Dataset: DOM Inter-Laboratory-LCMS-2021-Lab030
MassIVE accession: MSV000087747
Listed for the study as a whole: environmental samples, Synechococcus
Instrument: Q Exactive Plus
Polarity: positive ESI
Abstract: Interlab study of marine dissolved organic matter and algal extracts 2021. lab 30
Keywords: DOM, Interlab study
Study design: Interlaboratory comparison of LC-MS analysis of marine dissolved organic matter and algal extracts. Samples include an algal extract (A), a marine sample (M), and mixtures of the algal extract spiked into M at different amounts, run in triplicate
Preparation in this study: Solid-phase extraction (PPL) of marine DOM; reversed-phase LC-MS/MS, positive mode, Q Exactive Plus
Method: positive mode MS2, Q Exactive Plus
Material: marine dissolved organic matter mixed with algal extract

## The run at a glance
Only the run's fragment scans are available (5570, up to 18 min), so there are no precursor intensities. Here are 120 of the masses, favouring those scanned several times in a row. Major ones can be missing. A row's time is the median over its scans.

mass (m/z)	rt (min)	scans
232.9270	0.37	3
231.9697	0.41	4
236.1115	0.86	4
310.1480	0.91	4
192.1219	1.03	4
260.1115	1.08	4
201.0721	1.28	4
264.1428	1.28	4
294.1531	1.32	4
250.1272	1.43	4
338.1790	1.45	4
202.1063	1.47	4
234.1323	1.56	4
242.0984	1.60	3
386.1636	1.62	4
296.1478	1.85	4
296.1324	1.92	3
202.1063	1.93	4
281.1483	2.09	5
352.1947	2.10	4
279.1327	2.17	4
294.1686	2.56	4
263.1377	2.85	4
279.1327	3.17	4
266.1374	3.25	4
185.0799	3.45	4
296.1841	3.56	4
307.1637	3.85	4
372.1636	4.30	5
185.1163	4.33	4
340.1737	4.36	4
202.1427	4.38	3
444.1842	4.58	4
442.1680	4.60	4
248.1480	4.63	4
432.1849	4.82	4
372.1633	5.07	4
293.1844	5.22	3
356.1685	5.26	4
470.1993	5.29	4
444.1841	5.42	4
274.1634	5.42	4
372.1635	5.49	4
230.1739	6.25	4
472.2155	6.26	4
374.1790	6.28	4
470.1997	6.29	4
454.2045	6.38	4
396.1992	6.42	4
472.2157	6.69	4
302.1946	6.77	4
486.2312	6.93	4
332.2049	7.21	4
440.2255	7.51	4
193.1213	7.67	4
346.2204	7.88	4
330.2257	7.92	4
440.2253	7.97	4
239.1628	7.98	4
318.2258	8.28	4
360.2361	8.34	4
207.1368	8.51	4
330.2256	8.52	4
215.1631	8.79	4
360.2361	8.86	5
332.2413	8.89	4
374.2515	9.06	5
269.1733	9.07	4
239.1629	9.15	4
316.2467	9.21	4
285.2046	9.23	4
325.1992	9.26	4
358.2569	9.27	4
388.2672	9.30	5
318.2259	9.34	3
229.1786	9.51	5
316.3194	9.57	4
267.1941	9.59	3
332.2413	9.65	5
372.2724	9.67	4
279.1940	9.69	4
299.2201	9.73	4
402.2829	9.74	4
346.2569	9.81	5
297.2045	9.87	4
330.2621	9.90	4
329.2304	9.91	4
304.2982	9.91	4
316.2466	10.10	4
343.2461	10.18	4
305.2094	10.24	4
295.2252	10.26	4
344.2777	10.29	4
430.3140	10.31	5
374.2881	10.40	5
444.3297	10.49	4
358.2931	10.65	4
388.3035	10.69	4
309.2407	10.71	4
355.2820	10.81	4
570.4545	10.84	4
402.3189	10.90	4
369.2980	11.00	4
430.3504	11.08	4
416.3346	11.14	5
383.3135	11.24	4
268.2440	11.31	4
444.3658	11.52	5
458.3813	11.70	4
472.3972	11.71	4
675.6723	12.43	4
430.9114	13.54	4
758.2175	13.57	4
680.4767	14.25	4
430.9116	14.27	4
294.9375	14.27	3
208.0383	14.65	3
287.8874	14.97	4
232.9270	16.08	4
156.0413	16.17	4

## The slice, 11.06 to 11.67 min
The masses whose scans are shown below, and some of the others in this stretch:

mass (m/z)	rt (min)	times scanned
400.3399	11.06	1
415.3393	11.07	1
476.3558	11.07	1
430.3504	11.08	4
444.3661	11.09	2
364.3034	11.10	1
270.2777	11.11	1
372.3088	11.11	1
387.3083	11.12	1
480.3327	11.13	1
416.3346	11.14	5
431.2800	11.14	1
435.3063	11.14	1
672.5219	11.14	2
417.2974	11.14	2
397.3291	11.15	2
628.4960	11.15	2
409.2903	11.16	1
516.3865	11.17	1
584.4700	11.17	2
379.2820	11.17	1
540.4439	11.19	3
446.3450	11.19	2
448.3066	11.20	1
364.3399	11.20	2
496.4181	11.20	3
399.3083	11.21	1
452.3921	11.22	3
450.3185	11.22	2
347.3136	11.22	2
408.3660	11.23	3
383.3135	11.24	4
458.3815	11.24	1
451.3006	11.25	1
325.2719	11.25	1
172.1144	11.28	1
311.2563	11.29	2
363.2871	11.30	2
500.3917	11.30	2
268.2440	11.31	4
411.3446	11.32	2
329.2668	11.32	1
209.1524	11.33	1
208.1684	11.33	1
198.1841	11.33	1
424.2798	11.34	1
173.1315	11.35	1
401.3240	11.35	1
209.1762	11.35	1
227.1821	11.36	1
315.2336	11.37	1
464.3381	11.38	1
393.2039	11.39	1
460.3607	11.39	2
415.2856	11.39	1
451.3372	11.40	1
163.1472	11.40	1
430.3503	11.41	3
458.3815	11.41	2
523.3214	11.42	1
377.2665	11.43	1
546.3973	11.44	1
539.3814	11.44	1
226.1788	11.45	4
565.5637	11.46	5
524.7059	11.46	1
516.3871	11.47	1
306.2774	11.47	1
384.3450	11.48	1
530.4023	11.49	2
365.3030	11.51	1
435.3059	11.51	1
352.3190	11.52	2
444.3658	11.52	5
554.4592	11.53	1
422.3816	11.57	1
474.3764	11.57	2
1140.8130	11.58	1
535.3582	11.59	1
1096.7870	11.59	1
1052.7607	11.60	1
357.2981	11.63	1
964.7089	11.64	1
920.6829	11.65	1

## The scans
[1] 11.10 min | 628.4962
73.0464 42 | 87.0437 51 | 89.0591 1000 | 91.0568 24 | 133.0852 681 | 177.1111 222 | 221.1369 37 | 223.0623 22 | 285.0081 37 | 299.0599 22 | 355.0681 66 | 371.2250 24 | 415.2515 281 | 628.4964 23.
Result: C32H70NO10+; most likely C32H66O10 as [M+NH4]+. No structure assigned. Class: Organooxygen compounds.
Chance of each structure for C32H66O10 [M+NH4]+:
  50% CCCCCCCCCCCCCCOCCOCCOCCOCCOCCOCCOCCOCCOCCO
  50% something else
Peak formulas, by exact mass:
  628.4964: C32H70NO10+ (precursor)
  415.2515: C18H39O10+
  177.1111: C8H17O4+
  133.0852: C6H13O3+
  89.0591: C4H9O2+
  87.0437: C4H7O2+

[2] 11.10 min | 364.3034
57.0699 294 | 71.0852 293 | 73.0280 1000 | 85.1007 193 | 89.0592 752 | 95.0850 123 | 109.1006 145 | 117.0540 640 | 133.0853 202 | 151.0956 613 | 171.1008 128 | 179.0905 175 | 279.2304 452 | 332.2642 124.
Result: C19H42NO5+; most likely C19H38O5 as [M+NH4]+. No structure assigned.
Peak formulas, by exact mass:
  279.2304: C18H31O2+
  179.0905: C7H15O5+
  171.1008: C9H15O3+
  151.0956: C6H15O4+
  117.0540: C5H9O3+
  109.1006: C8H13+
  95.0850: C7H11+
  85.1007: C6H13+
  73.0280: C3H5O2+
  71.0852: C5H11+
  57.0699: C4H9+

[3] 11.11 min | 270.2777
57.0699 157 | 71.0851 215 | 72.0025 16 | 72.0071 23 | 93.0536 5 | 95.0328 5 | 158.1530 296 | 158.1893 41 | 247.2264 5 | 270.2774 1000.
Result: C17H36NO+; most likely C17H35NO as [M+H]+. No structure assigned.
Chance of each structure for C17H35NO [M+H]+:
  28% N,N-bis(2-ethylhexyl)formamide, CCCCC(CC)CN(C=O)CC(CC)CCCC
  6% N,N-dioctylformamide, CCCCCCCCN(C=O)CCCCCCCC
  4% N-octylnonanamide, CCCCCCCCNC(=O)CCCCCCCC
  62% something else
Peak formulas, by exact mass:
  270.2774: C17H36NO+ (precursor)
  158.1893: C10H24N+
  158.1530: C9H20NO+
  71.0851: C5H11+
  57.0699: C4H9+

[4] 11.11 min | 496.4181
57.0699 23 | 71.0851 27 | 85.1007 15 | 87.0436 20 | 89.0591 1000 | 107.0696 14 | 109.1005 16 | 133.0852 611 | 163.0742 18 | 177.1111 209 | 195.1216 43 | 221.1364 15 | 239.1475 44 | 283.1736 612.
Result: C26H58NO7+; most likely C26H54O7 as [M+NH4]+. No structure assigned. Class: Organooxygen compounds.
Peak formulas, by exact mass:
  283.1736: C12H27O7+
  239.1475: C10H23O6+
  195.1216: C8H19O5+

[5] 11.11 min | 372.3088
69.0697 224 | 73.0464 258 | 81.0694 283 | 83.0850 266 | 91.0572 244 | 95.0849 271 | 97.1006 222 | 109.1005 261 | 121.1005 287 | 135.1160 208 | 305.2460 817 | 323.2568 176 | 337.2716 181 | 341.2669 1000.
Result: C21H42NO4+; most likely C21H38O4 as [M+NH4]+. No structure assigned.
Peak formulas, by exact mass:
  341.2669: C20H37O4+ (loss of CH5N)
  337.2716: C21H37O3+ (loss of H2O + NH3)
  323.2568: C20H35O3+
  305.2460: C20H33O2+
  135.1160: C10H15+
  121.1005: C9H13+
  109.1005: C8H13+
  97.1006: C7H13+
  95.0849: C7H11+
  83.0850: C6H11+
  81.0694: C6H9+
  69.0697: C5H9+

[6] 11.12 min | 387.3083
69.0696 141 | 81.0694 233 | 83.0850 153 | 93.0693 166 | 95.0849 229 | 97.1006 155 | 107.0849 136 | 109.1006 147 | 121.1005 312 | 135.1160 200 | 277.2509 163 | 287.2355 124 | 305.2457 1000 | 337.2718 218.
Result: C22H43O5+; most likely C22H42O5 as [M+H]+. No structure assigned. Class: Fatty Acyls.
Peak formulas, by exact mass:
  337.2718: C21H37O3+
  305.2457: C20H33O2+
  287.2355: C20H31O+
  277.2509: C19H33O+
  135.1160: C10H15+
  121.1005: C9H13+
  109.1006: C8H13+
  107.0849: C8H11+
  97.1006: C7H13+
  95.0849: C7H11+
  93.0693: C7H9+
  83.0850: C6H11+
  81.0694: C6H9+
  69.0696: C5H9+

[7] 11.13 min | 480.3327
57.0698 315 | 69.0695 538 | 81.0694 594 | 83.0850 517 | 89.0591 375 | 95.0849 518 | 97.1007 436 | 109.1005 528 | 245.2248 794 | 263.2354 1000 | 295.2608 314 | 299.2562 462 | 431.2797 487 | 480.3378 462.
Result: C24H50NO6S+; most likely C24H46O6S as [M+NH4]+. No structure assigned. Class: Fatty Acyls.
Peak formulas, by exact mass:
  480.3378: C24H50NO6S+ (precursor)
  431.2797: C23H43O5S+
  299.2562: C18H35O3+
  295.2608: C19H35O2+
  263.2354: C18H31O+
  245.2248: C18H29+
  109.1005: C8H13+
  97.1007: C7H13+
  95.0849: C7H11+
  83.0850: C6H11+
  81.0694: C6H9+
  69.0695: C5H9+
  57.0698: C4H9+

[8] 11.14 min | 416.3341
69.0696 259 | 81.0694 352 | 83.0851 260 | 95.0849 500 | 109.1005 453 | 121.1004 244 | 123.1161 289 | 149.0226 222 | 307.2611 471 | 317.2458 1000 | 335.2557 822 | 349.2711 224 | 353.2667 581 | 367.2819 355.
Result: C23H46NO5+; most likely C23H42O5 as [M+NH4]+. No structure assigned.
Peak formulas, by exact mass:
  367.2819: C22H39O4+
  353.2667: C21H37O4+
  349.2711: C22H37O3+
  335.2557: C21H35O3+
  317.2458: C21H33O2+
  307.2611: C20H35O2+
  123.1161: C9H15+
  121.1004: C9H13+
  109.1005: C8H13+
  95.0849: C7H11+
  83.0851: C6H11+
  81.0694: C6H9+
  69.0696: C5H9+

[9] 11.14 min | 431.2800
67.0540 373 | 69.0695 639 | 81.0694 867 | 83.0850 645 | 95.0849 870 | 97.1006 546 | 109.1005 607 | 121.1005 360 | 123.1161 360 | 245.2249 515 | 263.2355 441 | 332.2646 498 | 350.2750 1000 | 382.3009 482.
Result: By mass alone: 123.1161 C9H15+, 121.1005 C9H13+, 109.1005 C8H13+, 97.1006 C7H13+, 95.0849 C7H11+, 83.0850 C6H11+, 81.0694 C6H9+, 69.0695 C5H9+, 67.0540 C5H7+.

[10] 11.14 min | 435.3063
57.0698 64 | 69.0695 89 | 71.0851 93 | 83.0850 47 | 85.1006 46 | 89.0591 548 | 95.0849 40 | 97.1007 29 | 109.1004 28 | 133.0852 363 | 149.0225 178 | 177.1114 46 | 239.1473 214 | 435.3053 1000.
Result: C24H44NaO5+; most likely C24H44O5 as [M+Na]+. No structure assigned. Another ion of the same compound would help confirm this.
Peak formulas, by exact mass:
  435.3053: C24H44NaO5+ (precursor)
  109.1004: C8H13+
  97.1007: C7H13+
  95.0849: C7H11+
  85.1006: C6H13+
  83.0850: C6H11+
  71.0851: C5H11+
  69.0695: C5H9+
  57.0698: C4H9+

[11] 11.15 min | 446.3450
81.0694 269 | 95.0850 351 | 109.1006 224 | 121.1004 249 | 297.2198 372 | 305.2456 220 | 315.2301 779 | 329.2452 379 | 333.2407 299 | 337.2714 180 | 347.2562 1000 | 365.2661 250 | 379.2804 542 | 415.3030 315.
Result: C24H48NO6+; most likely C24H44O6 as [M+NH4]+. No structure assigned.
Peak formulas, by exact mass:
  415.3030: C23H43O6+ (loss of CH5N)
  365.2661: C22H37O4+
  347.2562: C22H35O3+
  337.2714: C21H37O3+
  333.2407: C21H33O3+
  329.2452: C22H33O2+
  315.2301: C21H31O2+
  121.1004: C9H13+
  109.1006: C8H13+
  95.0850: C7H11+
  81.0694: C6H9+

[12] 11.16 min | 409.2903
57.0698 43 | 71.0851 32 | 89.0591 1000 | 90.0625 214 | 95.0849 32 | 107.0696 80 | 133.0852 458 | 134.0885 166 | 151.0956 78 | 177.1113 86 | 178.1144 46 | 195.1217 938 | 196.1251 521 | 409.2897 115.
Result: Elutes with scan 6, and the two masses fit one molecule, C22H42O5, as [M+H]+ there and [M+Na]+ here. So this ion is probably C22H42NaO5+.
Peak formulas, by exact mass:
  409.2897: C22H42NaO5+ (precursor)
  195.1217: C8H19O5+
  151.0956: C6H15O4+
  107.0696: C4H11O3+
  57.0698: C4H9+

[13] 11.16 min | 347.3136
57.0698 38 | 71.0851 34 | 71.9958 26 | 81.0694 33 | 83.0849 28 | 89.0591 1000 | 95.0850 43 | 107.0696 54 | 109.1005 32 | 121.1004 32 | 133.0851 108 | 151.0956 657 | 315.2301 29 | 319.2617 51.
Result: [M+H]+ of C20H42O4; probably 2-[2-(2-tetradecoxyethoxy)ethoxy]ethanol, CCCCCCCCCCCCCCOCCOCCOCCO or a near isomer. Class: Organooxygen compounds.
Peak formulas, by exact mass:
  151.0956: C6H15O4+
  107.0696: C4H11O3+
  95.0850: C7H11+

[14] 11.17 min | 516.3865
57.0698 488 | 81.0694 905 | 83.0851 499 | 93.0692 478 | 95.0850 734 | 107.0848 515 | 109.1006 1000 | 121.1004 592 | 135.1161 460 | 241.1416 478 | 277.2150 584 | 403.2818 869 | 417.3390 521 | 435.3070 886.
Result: The ion is C28H54NO7+.
Peak formulas, by exact mass:
  435.3070: C26H43O5+
  403.2818: C25H39O4+
  277.2150: C18H29O2+
  241.1416: C13H21O4+
  135.1161: C10H15+
  121.1004: C9H13+
  109.1006: C8H13+
  107.0848: C8H11+
  95.0850: C7H11+
  93.0692: C7H9+
  83.0851: C6H11+
  81.0694: C6H9+
  57.0698: C4H9+

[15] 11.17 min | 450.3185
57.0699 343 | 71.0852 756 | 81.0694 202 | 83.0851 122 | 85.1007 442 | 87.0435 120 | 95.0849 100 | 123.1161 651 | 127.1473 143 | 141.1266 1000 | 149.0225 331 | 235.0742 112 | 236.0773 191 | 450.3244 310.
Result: The ion is C26H44NO5+.
Peak formulas, by exact mass:
  149.0225: C8H5O3+
  141.1266: C9H17O+
  127.1473: C9H19+
  123.1161: C9H15+
  95.0849: C7H11+
  87.0435: C4H7O2+
  85.1007: C6H13+
  83.0851: C6H11+
  81.0694: C6H9+
  71.0852: C5H11+
  57.0699: C4H9+

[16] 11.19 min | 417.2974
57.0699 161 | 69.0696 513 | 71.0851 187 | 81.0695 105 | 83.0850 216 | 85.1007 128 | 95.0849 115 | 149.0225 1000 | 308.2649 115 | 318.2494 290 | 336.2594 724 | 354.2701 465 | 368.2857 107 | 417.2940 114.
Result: Ion formula probably C26H41O4+.
Peak formulas, by exact mass:
  417.2940: C26H41O4+ (precursor)
  149.0225: C8H5O3+
  95.0849: C7H11+
  85.1007: C6H13+
  83.0850: C6H11+
  81.0695: C6H9+
  71.0851: C5H11+
  69.0696: C5H9+
  57.0699: C4H9+

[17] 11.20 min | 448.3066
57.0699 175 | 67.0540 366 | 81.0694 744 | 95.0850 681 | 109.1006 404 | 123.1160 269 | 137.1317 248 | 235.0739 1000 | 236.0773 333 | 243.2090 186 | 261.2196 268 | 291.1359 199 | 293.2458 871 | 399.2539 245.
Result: By mass alone: 137.1317 C10H17+, 123.1160 C9H15+, 109.1006 C8H13+, 95.0850 C7H11+, 81.0694 C6H9+, 67.0540 C5H7+, 57.0699 C4H9+. Tentative formulas, best first: C23H46NO5S+ 0.46.

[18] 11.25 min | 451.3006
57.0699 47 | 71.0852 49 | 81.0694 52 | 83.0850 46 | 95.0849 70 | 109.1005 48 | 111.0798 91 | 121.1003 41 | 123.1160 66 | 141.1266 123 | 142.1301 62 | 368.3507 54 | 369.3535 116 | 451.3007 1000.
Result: Appears at about the same time as scan 11, and the two masses fit one molecule, C24H44O6, as [M+NH4]+ there and [M+Na]+ here. That would make the ion C24H44NaO6+.
Peak formulas, by exact mass:
  451.3007: C24H44NaO6+ (precursor)
  141.1266: C9H17O+
  123.1160: C9H15+
  121.1003: C9H13+
  111.0798: C7H11O+
  109.1005: C8H13+
  95.0849: C7H11+
  83.0850: C6H11+
  81.0694: C6H9+
  71.0852: C5H11+
  57.0699: C4H9+

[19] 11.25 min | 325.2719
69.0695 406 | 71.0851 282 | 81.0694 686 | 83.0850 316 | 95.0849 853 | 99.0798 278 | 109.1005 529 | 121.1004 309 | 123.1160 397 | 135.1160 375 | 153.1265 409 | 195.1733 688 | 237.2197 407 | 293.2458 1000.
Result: Losses from the precursor: CH4O to 293.2458. By mass alone: 153.1265 C10H17O+, 135.1160 C10H15+, 123.1160 C9H15+, 121.1004 C9H13+, 109.1005 C8H13+, 99.0798 C6H11O+, 95.0849 C7H11+, 83.0850 C6H11+, 81.0694 C6H9+, 71.0851 C5H11+, 69.0695 C5H9+.

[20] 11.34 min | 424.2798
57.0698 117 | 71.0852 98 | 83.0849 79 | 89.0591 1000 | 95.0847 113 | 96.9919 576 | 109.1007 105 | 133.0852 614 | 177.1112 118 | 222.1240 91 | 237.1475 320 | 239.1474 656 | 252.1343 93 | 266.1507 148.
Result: Tentative formulas, best first: C20H43NO6P+ 0.72. Top candidate: [M+H]+ of C20H42NO6P. Under C20H43NO6P+: assigned product ions: 266.1507 C11H25NO4P+, 252.1343 C10H23NO4P+, 222.1240 C9H21NO3P+, 133.0852 C6H13O3+, 109.1007 C8H13+, 96.9919 C4HO3+, 95.0847 C7H11+, 89.0591 C4H9O2+, 83.0849 C6H11+, 71.0852 C5H11+, 57.0698 C4H9+.

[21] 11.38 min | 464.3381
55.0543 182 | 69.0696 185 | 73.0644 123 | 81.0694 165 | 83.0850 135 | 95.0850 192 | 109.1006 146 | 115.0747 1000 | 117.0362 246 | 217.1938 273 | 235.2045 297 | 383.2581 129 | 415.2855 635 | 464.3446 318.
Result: C24H50NO5S+; most likely C24H46O5S as [M+NH4]+. No structure assigned.
Peak formulas, by exact mass:
  415.2855: C23H43O4S+
  383.2581: C22H39O3S+
  235.2045: C16H27O+
  217.1938: C16H25+
  117.0362: C5H9OS+
  115.0747: C6H11O2+
  109.1006: C8H13+
  95.0850: C7H11+
  83.0850: C6H11+
  81.0694: C6H9+
  73.0644: C4H9O+
  69.0696: C5H9+
  55.0543: C4H7+

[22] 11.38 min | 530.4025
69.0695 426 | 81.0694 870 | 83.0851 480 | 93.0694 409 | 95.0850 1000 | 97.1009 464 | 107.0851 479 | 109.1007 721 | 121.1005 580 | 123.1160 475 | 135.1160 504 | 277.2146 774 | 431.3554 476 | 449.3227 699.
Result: C29H56NO7+; most likely C29H52O7 as [M+NH4]+. No structure assigned. A better scan would help confirm this.
Peak formulas, by exact mass:
  449.3227: C27H45O5+
  277.2146: C18H29O2+
  135.1160: C10H15+
  123.1160: C9H15+
  121.1005: C9H13+
  109.1007: C8H13+
  107.0851: C8H11+
  97.1009: C7H13+
  95.0850: C7H11+
  93.0694: C7H9+
  83.0851: C6H11+
  81.0694: C6H9+
  69.0695: C5H9+

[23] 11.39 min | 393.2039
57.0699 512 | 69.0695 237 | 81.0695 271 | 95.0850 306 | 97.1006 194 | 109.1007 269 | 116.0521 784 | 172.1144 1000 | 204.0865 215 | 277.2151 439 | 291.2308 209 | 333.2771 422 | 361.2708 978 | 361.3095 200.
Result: C18H37N2OS3+; most likely C18H36N2OS3 as [M+H]+. No structure assigned. A better scan would help confirm this.
Chance of each structure for C18H36N2OS3 [M+H]+:
  13% CCCCN(CCCC)C(=O)SSC(=S)N(CCCC)CCCC (in silico)
  87% something else
Peak formulas, by exact mass:
  204.0865: C9H18NS2+
  172.1144: C9H18NS+
  116.0521: C5H10NS+
  109.1007: C8H13+
  97.1006: C7H13+
  95.0850: C7H11+
  81.0695: C6H9+
  69.0695: C5H9+
  57.0699: C4H9+

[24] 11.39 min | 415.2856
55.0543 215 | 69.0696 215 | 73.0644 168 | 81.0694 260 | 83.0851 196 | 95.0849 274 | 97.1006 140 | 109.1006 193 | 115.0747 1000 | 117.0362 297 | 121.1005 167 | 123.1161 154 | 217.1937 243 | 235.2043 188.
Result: Tentative formulas, best first: C23H43O4S+ 0.53. Under C23H43O4S+: peaks explained: 235.2043 C16H27O+, 217.1937 C16H25+, 123.1161 C9H15+, 121.1005 C9H13+, 117.0362 C5H9OS+, 115.0747 C6H11O2+, 109.1006 C8H13+, 97.1006 C7H13+, 95.0849 C7H11+, 83.0851 C6H11+, 81.0694 C6H9+, 73.0644 C4H9O+, 69.0696 C5H9+, 55.0543 C4H7+.

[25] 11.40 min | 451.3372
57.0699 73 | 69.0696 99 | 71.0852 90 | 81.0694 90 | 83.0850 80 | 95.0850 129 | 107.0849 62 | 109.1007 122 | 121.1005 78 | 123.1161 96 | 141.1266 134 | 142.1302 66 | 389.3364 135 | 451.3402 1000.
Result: By mass alone: 141.1266 C9H17O+, 123.1161 C9H15+, 121.1005 C9H13+, 109.1007 C8H13+, 107.0849 C8H11+, 95.0850 C7H11+, 83.0850 C6H11+, 81.0694 C6H9+, 71.0852 C5H11+, 69.0696 C5H9+, 57.0699 C4H9+. Tentative formulas, best first: C25H48NaO5+ 0.10.

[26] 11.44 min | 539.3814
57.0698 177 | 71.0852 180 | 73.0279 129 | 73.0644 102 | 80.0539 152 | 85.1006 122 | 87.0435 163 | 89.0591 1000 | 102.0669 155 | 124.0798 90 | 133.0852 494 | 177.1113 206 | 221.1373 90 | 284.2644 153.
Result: By mass alone: 133.0852 C6H13O3+, 89.0591 C4H9O2+, 87.0435 C4H7O2+, 85.1006 C6H13+, 73.0644 C4H9O+, 73.0279 C3H5O2+, 71.0852 C5H11+, 57.0698 C4H9+. Commonly read as 133.0852 (polyethylene glycol unit), 89.0591 (polyethylene glycol unit), though other structures fit.

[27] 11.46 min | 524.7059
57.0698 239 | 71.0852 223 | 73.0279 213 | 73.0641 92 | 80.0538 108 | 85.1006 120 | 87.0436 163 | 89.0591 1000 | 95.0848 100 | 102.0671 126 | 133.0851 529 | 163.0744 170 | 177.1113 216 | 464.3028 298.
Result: By mass alone: 133.0851 C6H13O3+, 95.0848 C7H11+, 89.0591 C4H9O2+, 87.0436 C4H7O2+, 85.1006 C6H13+, 73.0641 C4H9O+, 73.0279 C3H5O2+, 71.0852 C5H11+, 57.0698 C4H9+. Commonly read as 133.0851 (polyethylene glycol unit), 89.0591 (polyethylene glycol unit), though other structures fit.

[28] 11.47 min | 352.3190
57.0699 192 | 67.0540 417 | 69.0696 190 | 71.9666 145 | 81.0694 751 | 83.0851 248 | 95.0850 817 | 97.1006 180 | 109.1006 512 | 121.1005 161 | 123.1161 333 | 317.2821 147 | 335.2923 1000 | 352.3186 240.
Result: Tentatively the lipid FA 22:3 (C22H38O2, [M+NH4]+).
Peak formulas, by exact mass:
  352.3186: C22H42NO2+ (precursor)
  335.2923: C22H39O2+ (loss of NH3)
  317.2821: C22H37O+ (loss of H2O + NH3)
  123.1161: C9H15+
  121.1005: C9H13+
  109.1006: C8H13+
  97.1006: C7H13+
  95.0850: C7H11+
  83.0851: C6H11+
  81.0694: C6H9+
  69.0696: C5H9+
  67.0540: C5H7+
  57.0699: C4H9+

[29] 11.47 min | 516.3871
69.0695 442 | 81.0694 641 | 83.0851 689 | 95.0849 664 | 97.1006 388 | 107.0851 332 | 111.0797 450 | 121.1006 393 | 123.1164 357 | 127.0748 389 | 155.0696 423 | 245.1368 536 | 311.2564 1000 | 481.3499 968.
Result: Ion formula probably C28H54NO7+.
Peak formulas, by exact mass:
  481.3499: C28H49O6+ (loss of H2O + NH3)
  311.2564: C19H35O3+
  245.1368: C12H21O5+
  155.0696: C8H11O3+
  127.0748: C7H11O2+
  123.1164: C9H15+
  121.1006: C9H13+
  111.0797: C7H11O+
  107.0851: C8H11+
  97.1006: C7H13+
  95.0849: C7H11+
  83.0851: C6H11+
  81.0694: C6H9+
  69.0695: C5H9+

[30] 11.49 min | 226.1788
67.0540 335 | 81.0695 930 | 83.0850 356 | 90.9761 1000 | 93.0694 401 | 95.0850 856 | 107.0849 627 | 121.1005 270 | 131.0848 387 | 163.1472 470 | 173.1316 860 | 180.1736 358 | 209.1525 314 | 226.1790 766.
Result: The ion is C13H24NO2+.
Peak formulas, by exact mass:
  226.1790: C13H24NO2+ (precursor)
  209.1525: C13H21O2+ (loss of NH3)
  180.1736: C12H22N+ (loss of CH2O2)
  173.1316: C13H17+ (loss of 2 H2O + NH3)
  163.1472: C12H19+ (loss of CH5NO2)
  131.0848: C10H11+
  121.1005: C9H13+
  107.0849: C8H11+
  95.0850: C7H11+
  93.0694: C7H9+
  83.0850: C6H11+
  81.0695: C6H9+
  67.0540: C5H7+

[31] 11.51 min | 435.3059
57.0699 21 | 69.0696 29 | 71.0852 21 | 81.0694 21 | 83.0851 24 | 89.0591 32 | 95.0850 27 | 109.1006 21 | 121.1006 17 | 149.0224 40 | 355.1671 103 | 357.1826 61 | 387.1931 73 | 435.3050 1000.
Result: C24H44NaO5+; most likely C24H44O5 as [M+Na]+. No structure assigned. Another ion of the same compound would help confirm this.
Peak formulas, by exact mass:
  435.3050: C24H44NaO5+ (precursor)
  121.1006: C9H13+
  109.1006: C8H13+
  95.0850: C7H11+
  83.0851: C6H11+
  81.0694: C6H9+
  71.0852: C5H11+
  69.0696: C5H9+
  57.0699: C4H9+

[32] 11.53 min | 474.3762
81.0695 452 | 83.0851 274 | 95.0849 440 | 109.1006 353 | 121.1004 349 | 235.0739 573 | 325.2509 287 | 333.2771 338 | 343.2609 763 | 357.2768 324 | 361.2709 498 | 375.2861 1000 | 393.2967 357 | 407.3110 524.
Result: C26H52NO6+; most likely C26H48O6 as [M+NH4]+. No structure assigned. A better scan would help confirm this.
Peak formulas, by exact mass:
  393.2967: C24H41O4+
  361.2709: C23H37O3+
  357.2768: C24H37O2+
  343.2609: C23H35O2+
  121.1004: C9H13+
  109.1006: C8H13+
  95.0849: C7H11+
  83.0851: C6H11+
  81.0695: C6H9+

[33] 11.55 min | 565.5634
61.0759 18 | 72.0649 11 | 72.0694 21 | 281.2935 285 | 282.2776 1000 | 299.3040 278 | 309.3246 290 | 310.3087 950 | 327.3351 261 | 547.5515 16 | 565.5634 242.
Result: [M+H]+ of C36H72N2O2; probably N-[2-(hexadecanoylamino)ethyl]octadecanamide, CCCCCCCCCCCCCCCCCC(=O)NCCNC(=O)CCCCCCCCCCCCCCC or a near isomer. Class: Fatty Acyls.
Peak formulas, by exact mass:
  565.5634: C36H73N2O2+ (precursor)
  327.3351: C20H43N2O+
  310.3087: C20H40NO+
  309.3246: C20H41N2+
  299.3040: C18H39N2O+
  282.2776: C18H36NO+
  281.2935: C18H37N2+

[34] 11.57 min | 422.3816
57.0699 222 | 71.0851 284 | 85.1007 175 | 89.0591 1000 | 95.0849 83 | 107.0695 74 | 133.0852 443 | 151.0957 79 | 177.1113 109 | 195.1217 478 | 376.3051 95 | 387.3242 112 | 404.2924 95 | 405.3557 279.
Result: Tentatively 2-[2-[2-(2-pentadecoxyethoxy)ethoxy]ethoxy]ethanol, CCCCCCCCCCCCCCCOCCOCCOCCOCCO or a related isomer (C23H48O5, [M+NH4]+). Class: Organooxygen compounds.
Peak formulas, by exact mass:
  405.3557: C23H49O5+ (loss of NH3)
  195.1217: C8H19O5+
  151.0957: C6H15O4+
  107.0695: C4H11O3+
  95.0849: C7H11+
  85.1007: C6H13+
  71.0851: C5H11+
  57.0699: C4H9+

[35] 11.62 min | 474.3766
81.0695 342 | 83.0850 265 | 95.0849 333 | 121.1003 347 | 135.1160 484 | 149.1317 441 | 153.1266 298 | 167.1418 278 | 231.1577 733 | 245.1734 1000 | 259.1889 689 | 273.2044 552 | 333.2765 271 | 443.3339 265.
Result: C26H52NO6+; most likely C26H48O6 as [M+NH4]+. No structure assigned. Class: Fatty Acyls.
Peak formulas, by exact mass:
  443.3339: C25H47O6+ (loss of CH5N)
  273.2044: C15H29O4+
  259.1889: C14H27O4+
  245.1734: C13H25O4+
  231.1577: C12H23O4+
  167.1418: C11H19O+
  153.1266: C10H17O+
  149.1317: C11H17+
  135.1160: C10H15+
  121.1003: C9H13+
  95.0849: C7H11+
  83.0850: C6H11+
  81.0695: C6H9+

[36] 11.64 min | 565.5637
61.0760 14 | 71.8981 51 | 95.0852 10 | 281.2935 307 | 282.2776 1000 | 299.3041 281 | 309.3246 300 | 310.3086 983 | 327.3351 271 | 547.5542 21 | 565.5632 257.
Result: [M+H]+ of C36H72N2O2; probably N-[2-(hexadecanoylamino)ethyl]octadecanamide, CCCCCCCCCCCCCCCCCC(=O)NCCNC(=O)CCCCCCCCCCCCCCC or a near isomer. Class: Fatty Acyls.
Peak formulas, by exact mass:
  565.5632: C36H73N2O2+ (precursor)
  327.3351: C20H43N2O+
  310.3086: C20H40NO+
  309.3246: C20H41N2+
  299.3041: C18H39N2O+
  282.2776: C18H36NO+
  281.2935: C18H37N2+

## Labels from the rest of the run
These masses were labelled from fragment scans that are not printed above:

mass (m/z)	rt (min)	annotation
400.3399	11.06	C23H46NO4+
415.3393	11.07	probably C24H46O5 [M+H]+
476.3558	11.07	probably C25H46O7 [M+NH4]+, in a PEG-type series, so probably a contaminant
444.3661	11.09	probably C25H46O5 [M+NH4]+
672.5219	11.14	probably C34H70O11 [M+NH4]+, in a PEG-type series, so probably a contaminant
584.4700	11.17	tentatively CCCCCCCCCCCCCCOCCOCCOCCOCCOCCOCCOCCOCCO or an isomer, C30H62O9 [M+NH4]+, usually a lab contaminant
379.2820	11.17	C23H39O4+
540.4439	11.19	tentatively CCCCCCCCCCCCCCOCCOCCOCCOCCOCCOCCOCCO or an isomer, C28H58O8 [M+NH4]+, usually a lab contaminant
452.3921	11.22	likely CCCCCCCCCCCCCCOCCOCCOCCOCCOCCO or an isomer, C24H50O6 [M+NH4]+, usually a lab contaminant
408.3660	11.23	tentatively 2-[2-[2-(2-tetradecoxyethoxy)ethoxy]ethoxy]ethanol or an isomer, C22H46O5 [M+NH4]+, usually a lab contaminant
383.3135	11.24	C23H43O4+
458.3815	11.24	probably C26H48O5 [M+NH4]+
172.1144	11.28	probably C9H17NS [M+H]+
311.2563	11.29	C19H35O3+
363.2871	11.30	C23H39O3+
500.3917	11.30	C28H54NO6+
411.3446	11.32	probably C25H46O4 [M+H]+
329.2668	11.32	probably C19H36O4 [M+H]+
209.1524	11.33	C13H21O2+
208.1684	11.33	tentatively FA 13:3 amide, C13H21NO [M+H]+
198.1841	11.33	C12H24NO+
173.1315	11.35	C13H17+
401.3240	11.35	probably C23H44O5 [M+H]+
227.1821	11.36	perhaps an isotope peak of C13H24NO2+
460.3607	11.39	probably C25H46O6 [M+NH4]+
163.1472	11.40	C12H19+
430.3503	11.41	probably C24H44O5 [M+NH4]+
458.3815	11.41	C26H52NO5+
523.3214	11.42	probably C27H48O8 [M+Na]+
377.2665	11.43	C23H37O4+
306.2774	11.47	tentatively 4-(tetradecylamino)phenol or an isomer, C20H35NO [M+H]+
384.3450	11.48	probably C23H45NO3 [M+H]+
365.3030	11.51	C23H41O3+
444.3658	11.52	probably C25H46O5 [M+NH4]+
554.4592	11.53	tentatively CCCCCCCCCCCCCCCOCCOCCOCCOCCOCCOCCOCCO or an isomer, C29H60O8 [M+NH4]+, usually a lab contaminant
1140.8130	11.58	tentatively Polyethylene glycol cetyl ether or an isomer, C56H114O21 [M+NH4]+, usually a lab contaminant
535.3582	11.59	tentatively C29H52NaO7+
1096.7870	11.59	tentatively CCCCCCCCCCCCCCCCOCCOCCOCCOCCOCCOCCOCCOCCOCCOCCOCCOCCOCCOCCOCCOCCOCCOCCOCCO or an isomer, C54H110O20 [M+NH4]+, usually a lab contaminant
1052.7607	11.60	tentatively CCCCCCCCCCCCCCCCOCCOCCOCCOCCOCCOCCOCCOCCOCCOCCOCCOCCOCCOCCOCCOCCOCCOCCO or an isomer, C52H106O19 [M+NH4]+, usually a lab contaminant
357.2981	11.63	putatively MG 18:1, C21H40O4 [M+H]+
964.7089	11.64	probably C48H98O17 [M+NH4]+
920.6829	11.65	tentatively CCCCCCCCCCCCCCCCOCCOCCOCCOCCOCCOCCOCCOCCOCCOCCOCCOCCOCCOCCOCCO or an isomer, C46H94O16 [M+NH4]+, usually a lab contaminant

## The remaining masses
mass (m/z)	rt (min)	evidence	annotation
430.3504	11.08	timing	probably [M+NH4]+ of the molecule that gives 435.3063 (C24H44O5)
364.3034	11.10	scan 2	probably C19H38O5 [M+NH4]+
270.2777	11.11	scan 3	probably C17H35NO [M+H]+
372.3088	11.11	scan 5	probably C21H38O4 [M+NH4]+
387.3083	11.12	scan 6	probably C22H42O5 [M+H]+
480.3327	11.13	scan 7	probably C24H46O6S [M+NH4]+
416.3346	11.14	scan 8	probably C23H42O5 [M+NH4]+
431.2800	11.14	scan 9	not assigned
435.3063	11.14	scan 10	probably C24H44O5 [M+Na]+
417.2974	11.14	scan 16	tentatively C26H41O4+
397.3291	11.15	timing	probably [M+H-H2O]+ of the molecule that gives 415.3393 (C24H46O5)
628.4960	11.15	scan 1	probably C32H66O10 [M+NH4]+, in a PEG-type series, so probably a contaminant
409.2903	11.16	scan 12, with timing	probably [M+Na]+ of the molecule that gives 387.3083 (C22H42O5)
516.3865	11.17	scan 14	C28H54NO7+
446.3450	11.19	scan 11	probably C24H44O6 [M+NH4]+
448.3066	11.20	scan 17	not assigned
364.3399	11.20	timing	probably [M+NH4]+ of the molecule that gives 347.3136 (likely 2-[2-(2-tetradecoxyethoxy)ethoxy]ethanol or an isomer), usually a lab contaminant
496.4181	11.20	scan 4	probably C26H54O7 [M+NH4]+, in a PEG-type series, so probably a contaminant
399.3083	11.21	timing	probably [M+H]+ of the molecule that gives 416.3346 (C23H42O5)
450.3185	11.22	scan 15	C26H44NO5+
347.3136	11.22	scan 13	likely 2-[2-(2-tetradecoxyethoxy)ethoxy]ethanol or an isomer, C20H42O4 [M+H]+, usually a lab contaminant
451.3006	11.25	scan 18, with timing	probably [M+Na]+ of the molecule that gives 446.3450 (C24H44O6)
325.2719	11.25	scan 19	not assigned
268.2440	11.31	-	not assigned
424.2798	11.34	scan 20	not assigned
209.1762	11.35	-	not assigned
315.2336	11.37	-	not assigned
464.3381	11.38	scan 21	probably C24H46O5S [M+NH4]+
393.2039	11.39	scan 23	probably C18H36N2OS3 [M+H]+
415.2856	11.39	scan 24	not assigned
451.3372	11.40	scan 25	not assigned
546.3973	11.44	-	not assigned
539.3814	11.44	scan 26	not assigned
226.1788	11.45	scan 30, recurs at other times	C13H24NO2+ (perhaps background, or a peak's tail)
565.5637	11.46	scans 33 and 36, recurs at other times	likely N-[2-(hexadecanoylamino)ethyl]octadecanamide or an isomer, C36H72N2O2 [M+H]+, usually a lab contaminant (perhaps background, or a peak's tail)
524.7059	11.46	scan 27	not assigned
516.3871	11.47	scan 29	tentatively C28H54NO7+
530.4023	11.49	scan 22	probably C29H52O7 [M+NH4]+
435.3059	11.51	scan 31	probably C24H44O5 [M+Na]+
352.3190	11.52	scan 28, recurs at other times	tentatively FA 22:3, C22H38O2 [M+NH4]+ (perhaps background, or a peak's tail)
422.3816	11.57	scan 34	tentatively 2-[2-[2-(2-pentadecoxyethoxy)ethoxy]ethoxy]ethanol or an isomer, C23H48O5 [M+NH4]+, usually a lab contaminant
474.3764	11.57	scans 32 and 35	probably C26H48O6 [M+NH4]+

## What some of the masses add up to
- At 11.07 min, 2 masses probably come from one molecule, C24H46O5: 415.3393 [M+H]+ and 397.3291 [M+H-H2O]+.
- At 11.12 min, 2 masses probably come from one molecule, C22H42O5: 387.3083 [M+H]+ and 409.2903 [M+Na]+.
- At 11.14 min, 2 masses probably come from one molecule, C23H42O5: 416.3346 [M+NH4]+ and 399.3083 [M+H]+.
- At 11.14 min, 2 masses probably come from one molecule, C24H44O5: 435.3063 [M+Na]+ and 430.3504 [M+NH4]+.
- At 11.19 min, 2 masses probably come from one molecule, C24H44O6: 446.3450 [M+NH4]+ and 451.3006 [M+Na]+.
- At 11.22 min, 2 masses probably come from one molecule, likely 2-[2-(2-tetradecoxyethoxy)ethoxy]ethanol or an isomer (C20H42O4), usually a lab contaminant: 347.3136 [M+H]+ and 364.3399 [M+NH4]+.